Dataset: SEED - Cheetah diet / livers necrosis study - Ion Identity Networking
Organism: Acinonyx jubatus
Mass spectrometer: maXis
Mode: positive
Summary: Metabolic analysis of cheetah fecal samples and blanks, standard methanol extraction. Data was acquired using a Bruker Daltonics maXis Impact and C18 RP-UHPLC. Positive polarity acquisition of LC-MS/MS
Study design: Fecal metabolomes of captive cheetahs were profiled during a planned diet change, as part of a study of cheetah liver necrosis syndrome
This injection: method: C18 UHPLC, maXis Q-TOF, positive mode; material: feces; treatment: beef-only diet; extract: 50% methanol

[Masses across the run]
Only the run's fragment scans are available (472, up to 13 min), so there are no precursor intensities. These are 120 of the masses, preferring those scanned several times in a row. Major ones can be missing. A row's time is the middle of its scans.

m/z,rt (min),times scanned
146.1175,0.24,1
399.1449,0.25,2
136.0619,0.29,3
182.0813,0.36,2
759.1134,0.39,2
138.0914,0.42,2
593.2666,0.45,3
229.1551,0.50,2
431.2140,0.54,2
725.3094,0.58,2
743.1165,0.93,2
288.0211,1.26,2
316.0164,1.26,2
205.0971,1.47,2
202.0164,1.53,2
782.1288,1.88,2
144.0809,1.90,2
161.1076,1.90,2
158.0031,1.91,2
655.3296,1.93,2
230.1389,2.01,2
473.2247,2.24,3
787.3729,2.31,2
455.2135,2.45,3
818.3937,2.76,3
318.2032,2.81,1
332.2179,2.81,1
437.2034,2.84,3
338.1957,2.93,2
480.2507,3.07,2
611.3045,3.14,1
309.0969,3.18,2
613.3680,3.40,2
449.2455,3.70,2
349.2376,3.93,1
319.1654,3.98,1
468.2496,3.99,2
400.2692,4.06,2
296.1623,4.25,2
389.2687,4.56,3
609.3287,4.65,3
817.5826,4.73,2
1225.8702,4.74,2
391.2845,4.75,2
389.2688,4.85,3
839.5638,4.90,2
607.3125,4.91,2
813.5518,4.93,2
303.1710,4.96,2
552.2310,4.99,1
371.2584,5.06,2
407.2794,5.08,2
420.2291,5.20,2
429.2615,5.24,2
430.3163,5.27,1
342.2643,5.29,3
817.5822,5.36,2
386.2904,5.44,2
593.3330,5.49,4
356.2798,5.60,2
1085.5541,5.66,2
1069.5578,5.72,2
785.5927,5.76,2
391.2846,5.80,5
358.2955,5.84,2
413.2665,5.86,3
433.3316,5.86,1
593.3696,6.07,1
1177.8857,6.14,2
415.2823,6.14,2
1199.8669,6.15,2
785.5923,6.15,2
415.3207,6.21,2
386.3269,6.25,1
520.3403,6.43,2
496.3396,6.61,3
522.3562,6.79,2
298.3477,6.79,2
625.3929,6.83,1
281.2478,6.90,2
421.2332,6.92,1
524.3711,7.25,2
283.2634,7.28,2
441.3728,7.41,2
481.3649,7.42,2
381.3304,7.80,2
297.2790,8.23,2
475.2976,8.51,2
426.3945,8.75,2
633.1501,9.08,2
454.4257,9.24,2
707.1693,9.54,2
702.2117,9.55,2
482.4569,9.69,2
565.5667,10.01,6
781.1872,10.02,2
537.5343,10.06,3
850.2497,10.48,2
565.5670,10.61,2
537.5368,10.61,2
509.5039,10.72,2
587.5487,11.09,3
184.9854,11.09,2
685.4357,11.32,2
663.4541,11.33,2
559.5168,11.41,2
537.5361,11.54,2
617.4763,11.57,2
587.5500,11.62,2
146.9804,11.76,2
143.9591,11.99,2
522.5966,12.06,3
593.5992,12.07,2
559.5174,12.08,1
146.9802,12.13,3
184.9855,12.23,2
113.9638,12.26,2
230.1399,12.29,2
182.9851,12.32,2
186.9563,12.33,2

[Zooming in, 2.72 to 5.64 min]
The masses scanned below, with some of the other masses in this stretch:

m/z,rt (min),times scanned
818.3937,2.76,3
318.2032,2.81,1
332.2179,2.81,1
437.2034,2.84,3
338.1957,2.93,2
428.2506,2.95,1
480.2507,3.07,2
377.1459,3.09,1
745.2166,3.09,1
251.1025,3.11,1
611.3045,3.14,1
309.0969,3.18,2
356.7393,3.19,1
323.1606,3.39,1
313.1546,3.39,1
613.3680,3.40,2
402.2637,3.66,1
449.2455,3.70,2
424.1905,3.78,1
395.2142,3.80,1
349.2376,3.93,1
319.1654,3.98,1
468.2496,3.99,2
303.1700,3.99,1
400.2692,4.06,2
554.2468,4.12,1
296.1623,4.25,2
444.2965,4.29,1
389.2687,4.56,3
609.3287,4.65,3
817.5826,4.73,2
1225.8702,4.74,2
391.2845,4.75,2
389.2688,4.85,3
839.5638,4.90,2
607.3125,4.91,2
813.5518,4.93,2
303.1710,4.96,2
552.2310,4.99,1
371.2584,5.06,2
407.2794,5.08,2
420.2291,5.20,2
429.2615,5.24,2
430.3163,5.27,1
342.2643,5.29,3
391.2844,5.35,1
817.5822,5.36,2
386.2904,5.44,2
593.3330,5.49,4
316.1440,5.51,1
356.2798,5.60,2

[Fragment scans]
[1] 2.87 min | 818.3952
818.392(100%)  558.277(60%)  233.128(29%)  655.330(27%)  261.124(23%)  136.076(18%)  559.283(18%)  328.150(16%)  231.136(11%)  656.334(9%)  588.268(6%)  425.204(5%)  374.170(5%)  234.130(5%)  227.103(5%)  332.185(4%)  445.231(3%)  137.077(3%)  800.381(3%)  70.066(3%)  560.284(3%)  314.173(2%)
Fragments: 655.330 C29H47N6O11+, 558.277 C24H40N5O10+, 233.128 C13H17N2O2+. Ion formula probably C38H56N7O13+.

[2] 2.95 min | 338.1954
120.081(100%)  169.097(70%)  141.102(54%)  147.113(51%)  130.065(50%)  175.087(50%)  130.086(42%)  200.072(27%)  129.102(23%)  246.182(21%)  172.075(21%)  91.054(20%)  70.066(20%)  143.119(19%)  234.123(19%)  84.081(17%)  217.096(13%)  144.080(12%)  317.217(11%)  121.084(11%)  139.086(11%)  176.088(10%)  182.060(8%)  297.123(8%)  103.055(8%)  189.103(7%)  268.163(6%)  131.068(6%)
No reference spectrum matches. Formula: undetermined. Fragments with one fitting formula: 147.113 C6H15N2O2+, 141.102 C7H13N2O+, 130.086 C6H12NO2+, 130.065 C9H8N+, 120.081 C8H10N+. Commonly read as 130.065 (indole methylene), 120.081 (phenylalanine immonium), though other structures fit.

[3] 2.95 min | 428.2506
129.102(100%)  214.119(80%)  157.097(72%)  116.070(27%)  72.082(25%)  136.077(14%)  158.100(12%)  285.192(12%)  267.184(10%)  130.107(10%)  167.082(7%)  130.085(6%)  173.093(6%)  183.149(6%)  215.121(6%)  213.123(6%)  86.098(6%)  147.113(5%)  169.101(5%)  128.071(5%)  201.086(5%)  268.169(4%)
Assigned product ions: 285.192 C13H25N4O3+, 214.119 C9H16N3O3+, 167.082 C8H11N2O2+, 157.097 C7H13N2O2+, 129.102 C6H13N2O+, 116.070 C5H10NO2+. Tentatively CC(C)C(NC(=O)CN)C(=O)NCC(=O)NC(C(=O)N1CCCC1C(=O)O)C(C)C or a related isomer (C19H33N5O6, [M+H]+). Class: Polypeptides.

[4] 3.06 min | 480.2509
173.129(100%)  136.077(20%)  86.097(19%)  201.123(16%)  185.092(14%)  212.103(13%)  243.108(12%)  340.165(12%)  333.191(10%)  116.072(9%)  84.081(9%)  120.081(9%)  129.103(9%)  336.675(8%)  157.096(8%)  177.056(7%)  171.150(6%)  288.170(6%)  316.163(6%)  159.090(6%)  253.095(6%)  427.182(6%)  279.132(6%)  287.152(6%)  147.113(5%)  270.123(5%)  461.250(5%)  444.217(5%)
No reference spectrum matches. Formula: undetermined. Fragments with one fitting formula: 173.129 C8H17N2O2+, 171.150 C9H19N2O+, 120.081 C8H10N+, 86.097 C5H12N+, 84.081 C5H10N+. Commonly read as 86.097 (leucine or isoleucine immonium), though other structures fit.

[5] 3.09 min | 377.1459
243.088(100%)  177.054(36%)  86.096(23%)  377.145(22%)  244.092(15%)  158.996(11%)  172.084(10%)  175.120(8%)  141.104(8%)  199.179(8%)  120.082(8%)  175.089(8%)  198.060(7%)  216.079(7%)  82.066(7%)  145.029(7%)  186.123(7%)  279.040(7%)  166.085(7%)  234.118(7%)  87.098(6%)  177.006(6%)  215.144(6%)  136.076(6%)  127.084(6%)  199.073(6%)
Fragment formulas: 243.088 C12H11N4O2+, 177.054 C10H9O3+. Tentatively Riboflavin, Cc1cc2nc3c(=O)[nH]c(=O)nc-3n(CC(O)C(O)C(O)CO)c2cc1C (C17H20N4O6, [M+H]+). Class: Pteridines and derivatives.
Candidates for C17H20N4O6 [M+H]+, with the chance of each:
- 0.58 Riboflavin, Cc1cc2nc3c(=O)[nH]c(=O)nc-3n(CC(O)C(O)C(O)CO)c2cc1C
- 0.07 Cc1ccc2c(nc3c(=O)[nH]c(=O)nc-3n2CC(O)C(O)C(O)CO)c1C
- 0.35 none of these

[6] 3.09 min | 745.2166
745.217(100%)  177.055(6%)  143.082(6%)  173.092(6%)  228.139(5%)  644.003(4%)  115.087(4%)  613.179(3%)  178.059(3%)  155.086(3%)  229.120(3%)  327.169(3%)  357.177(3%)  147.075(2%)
Ion formula probably C30H42NaO20+. This scan alone may not settle the call.

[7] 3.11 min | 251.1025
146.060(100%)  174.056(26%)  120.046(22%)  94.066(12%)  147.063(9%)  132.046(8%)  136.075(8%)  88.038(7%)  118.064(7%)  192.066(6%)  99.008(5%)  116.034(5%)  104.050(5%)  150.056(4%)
Likely formula C12H14N2O4 ([M+H]+, ion C12H15N2O4+). This scan alone may not settle the call.
Candidates for C12H14N2O4 [M+H]+, with the chance of each:
- 0.15 2-acetamido-4-(2-aminophenyl)-4-oxobutanoic acid, CC(=O)NC(CC(=O)c1ccccc1N)C(=O)O
- 0.03 4-(2-acetamidophenyl)-2-amino-4-oxobutanoic acid, CC(=O)Nc1ccccc1C(=O)CC(N)C(=O)O
- 0.82 none of these

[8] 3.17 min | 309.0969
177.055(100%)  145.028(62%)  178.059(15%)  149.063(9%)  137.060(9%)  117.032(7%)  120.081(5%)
Fragments: 177.055 C10H9O3+, 145.028 C9H5O2+, 137.060 C8H9O2+. Likely formula C15H16O7 ([M+H]+, ion C15H17O7+). Class: Cinnamic acids and derivatives.

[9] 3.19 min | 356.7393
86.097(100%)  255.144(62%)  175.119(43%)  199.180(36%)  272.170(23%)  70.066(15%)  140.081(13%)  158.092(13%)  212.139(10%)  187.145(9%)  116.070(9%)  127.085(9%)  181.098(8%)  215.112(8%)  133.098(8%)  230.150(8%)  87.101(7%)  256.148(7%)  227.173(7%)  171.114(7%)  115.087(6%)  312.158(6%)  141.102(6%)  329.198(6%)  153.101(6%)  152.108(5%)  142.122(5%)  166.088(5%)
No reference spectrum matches. Formula: undetermined. Fragments with one fitting formula: 133.098 C5H13N2O2+, 116.070 C5H10NO2+, 115.087 C5H11N2O+, 86.097 C5H12N+, 70.066 C4H8N+. Commonly read as 86.097 (leucine or isoleucine immonium), 70.066 (proline immonium), though other structures fit.

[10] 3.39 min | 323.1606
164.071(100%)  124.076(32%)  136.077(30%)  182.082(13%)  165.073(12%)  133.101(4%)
Ion formula probably C16H23N2O5+.

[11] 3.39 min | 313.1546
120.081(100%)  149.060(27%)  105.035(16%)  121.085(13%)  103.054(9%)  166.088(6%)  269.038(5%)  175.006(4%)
Assigned product ions: 149.060 C9H9O2+, 120.081 C8H10N+, 103.054 C8H7+. Tentatively Phe-Phe, NC(Cc1ccccc1)C(=O)NC(Cc1ccccc1)C(=O)O or a related isomer (C18H20N2O3, [M+H]+). Class: Carboxylic acids and derivatives.

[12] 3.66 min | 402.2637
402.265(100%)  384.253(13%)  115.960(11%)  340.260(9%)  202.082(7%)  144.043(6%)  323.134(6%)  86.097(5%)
Ion formula probably C24H36NO4+.

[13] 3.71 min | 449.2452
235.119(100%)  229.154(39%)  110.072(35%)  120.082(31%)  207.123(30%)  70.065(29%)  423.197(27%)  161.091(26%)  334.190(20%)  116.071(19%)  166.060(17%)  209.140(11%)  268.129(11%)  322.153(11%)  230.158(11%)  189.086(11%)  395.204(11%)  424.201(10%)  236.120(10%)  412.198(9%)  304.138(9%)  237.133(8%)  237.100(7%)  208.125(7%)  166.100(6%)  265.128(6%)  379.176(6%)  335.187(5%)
Probably not a sample metabolite as such: magnesium adduct ion, MgC17H37N4O8+.

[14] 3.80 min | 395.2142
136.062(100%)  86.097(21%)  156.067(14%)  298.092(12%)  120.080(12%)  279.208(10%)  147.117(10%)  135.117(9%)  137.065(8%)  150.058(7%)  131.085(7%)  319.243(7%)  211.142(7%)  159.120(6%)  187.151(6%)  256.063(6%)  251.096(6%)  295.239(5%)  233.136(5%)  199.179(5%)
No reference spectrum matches. Formula: undetermined. Fragments with one fitting formula: 147.117 C11H15+, 136.062 C5H6N5+, 135.117 C10H15+, 86.097 C5H12N+. Commonly read as 136.062 (protonated adenine), 86.097 (leucine or isoleucine immonium), though other structures fit.

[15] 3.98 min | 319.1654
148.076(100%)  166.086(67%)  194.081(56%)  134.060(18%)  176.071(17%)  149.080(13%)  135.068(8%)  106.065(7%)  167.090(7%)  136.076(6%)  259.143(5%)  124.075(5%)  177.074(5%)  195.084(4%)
Likely formula C17H22N2O4 ([M+H]+, ion C17H23N2O4+).

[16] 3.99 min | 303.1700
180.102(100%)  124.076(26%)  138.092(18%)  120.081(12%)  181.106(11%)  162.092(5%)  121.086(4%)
Ion formula probably C17H23N2O3+.

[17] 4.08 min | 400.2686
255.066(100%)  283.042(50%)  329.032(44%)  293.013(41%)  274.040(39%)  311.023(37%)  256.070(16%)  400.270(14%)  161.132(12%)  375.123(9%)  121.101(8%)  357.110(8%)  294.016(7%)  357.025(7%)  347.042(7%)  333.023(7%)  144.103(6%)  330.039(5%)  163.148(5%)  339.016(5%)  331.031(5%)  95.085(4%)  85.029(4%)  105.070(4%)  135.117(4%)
Composition C21H38NO6+; not identified further. This scan alone may not settle the call. Much of the strong signal is not assigned to this ion.

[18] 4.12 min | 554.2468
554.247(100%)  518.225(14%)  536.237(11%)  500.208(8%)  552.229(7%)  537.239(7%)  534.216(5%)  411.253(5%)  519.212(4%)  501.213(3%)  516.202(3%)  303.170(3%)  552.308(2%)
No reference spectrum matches. Formula: undetermined. Mass differences fit H2O to 536.237, 2 H2O to 518.225.

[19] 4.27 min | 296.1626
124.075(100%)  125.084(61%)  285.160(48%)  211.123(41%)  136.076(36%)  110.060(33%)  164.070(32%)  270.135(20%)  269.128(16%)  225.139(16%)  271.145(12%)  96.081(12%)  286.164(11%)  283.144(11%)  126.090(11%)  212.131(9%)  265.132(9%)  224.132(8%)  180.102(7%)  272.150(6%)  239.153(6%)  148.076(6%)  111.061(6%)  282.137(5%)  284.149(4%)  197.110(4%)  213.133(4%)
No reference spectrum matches. Formula: undetermined. Fragments with one fitting formula: 136.076 C8H10NO+, 124.075 C7H10NO+, 96.081 C6H10N+. Commonly read as 136.076 (tyrosine immonium), though other structures fit.

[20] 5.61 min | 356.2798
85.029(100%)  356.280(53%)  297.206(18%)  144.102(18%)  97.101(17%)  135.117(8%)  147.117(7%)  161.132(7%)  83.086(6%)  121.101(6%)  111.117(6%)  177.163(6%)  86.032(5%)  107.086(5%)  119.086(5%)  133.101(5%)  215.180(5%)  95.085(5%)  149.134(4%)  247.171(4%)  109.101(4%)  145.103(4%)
Fragment formulas: 297.206 C17H29O4+, 144.102 C7H14NO2+, 85.029 C4H5O2+. Fragments are those of a acylcarnitine. Mass fits CAR 13:1, C20H37NO4, as [M+H]+.

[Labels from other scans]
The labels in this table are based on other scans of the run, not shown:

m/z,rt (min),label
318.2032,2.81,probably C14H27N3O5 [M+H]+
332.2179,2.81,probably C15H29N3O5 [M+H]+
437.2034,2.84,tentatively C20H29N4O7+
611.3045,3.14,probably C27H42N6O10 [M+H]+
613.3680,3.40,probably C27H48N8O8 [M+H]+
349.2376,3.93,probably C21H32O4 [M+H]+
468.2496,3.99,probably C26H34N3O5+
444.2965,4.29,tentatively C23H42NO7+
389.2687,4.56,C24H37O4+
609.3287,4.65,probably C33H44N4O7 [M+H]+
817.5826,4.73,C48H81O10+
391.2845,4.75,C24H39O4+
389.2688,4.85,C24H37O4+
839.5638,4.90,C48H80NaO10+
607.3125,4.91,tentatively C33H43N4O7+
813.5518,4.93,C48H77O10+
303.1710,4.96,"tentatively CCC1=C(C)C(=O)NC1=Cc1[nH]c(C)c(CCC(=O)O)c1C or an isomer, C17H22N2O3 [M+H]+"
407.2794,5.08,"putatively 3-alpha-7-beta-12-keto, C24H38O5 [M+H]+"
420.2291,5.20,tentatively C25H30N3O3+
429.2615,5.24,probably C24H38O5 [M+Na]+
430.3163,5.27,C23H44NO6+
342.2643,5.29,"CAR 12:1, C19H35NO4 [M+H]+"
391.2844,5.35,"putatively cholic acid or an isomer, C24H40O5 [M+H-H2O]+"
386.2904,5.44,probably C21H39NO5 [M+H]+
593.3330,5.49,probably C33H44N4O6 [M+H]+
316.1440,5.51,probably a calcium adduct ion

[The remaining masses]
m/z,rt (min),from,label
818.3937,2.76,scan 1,tentatively C38H56N7O13+
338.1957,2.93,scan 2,no label
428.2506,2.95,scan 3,"tentatively CC(C)C(NC(=O)CN)C(=O)NCC(=O)NC(C(=O)N1CCCC1C(=O)O)C(C)C or an isomer, C19H33N5O6 [M+H]+"
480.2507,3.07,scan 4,no label
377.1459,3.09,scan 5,"tentatively Riboflavin, C17H20N4O6 [M+H]+"
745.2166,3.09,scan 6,tentatively C30H42NaO20+
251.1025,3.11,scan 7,probably C12H14N2O4 [M+H]+
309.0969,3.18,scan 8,probably C15H16O7 [M+H]+
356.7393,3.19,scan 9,no label
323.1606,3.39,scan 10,tentatively C16H23N2O5+
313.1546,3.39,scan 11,"tentatively Phe-Phe or an isomer, C18H20N2O3 [M+H]+"
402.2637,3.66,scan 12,tentatively C24H36NO4+
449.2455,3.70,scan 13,probably a magnesium adduct ion
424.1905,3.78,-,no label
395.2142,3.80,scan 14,no label
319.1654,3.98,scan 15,probably C17H22N2O4 [M+H]+
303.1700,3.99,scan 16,tentatively C17H23N2O3+
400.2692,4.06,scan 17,probably C21H38NO6+ (the spectrum may be mixed)
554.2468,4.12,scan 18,no label
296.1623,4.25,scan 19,no label
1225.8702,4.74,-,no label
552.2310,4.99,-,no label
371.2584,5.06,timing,probably [M+H-2H2O]+ of the molecule that gives 407.2794 (putatively 3-alpha-7-beta-12-keto)
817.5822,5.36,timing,probably [2M+H]+ of the molecule that gives 391.2844 (putatively cholic acid or an isomer)
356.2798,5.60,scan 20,"CAR 13:1, C20H37NO4 [M+H]+"

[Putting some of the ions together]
- At 5.08 min, 2 masses probably come from one molecule, putatively 3-alpha-7-beta-12-keto (C24H38O5): 407.2794 [M+H]+ and 371.2584 [M+H-2H2O]+.
- At 5.35 min, 2 masses probably come from one molecule, putatively cholic acid or an isomer (C24H40O5): 391.2844 [M+H-H2O]+ and 817.5822 [2M+H]+.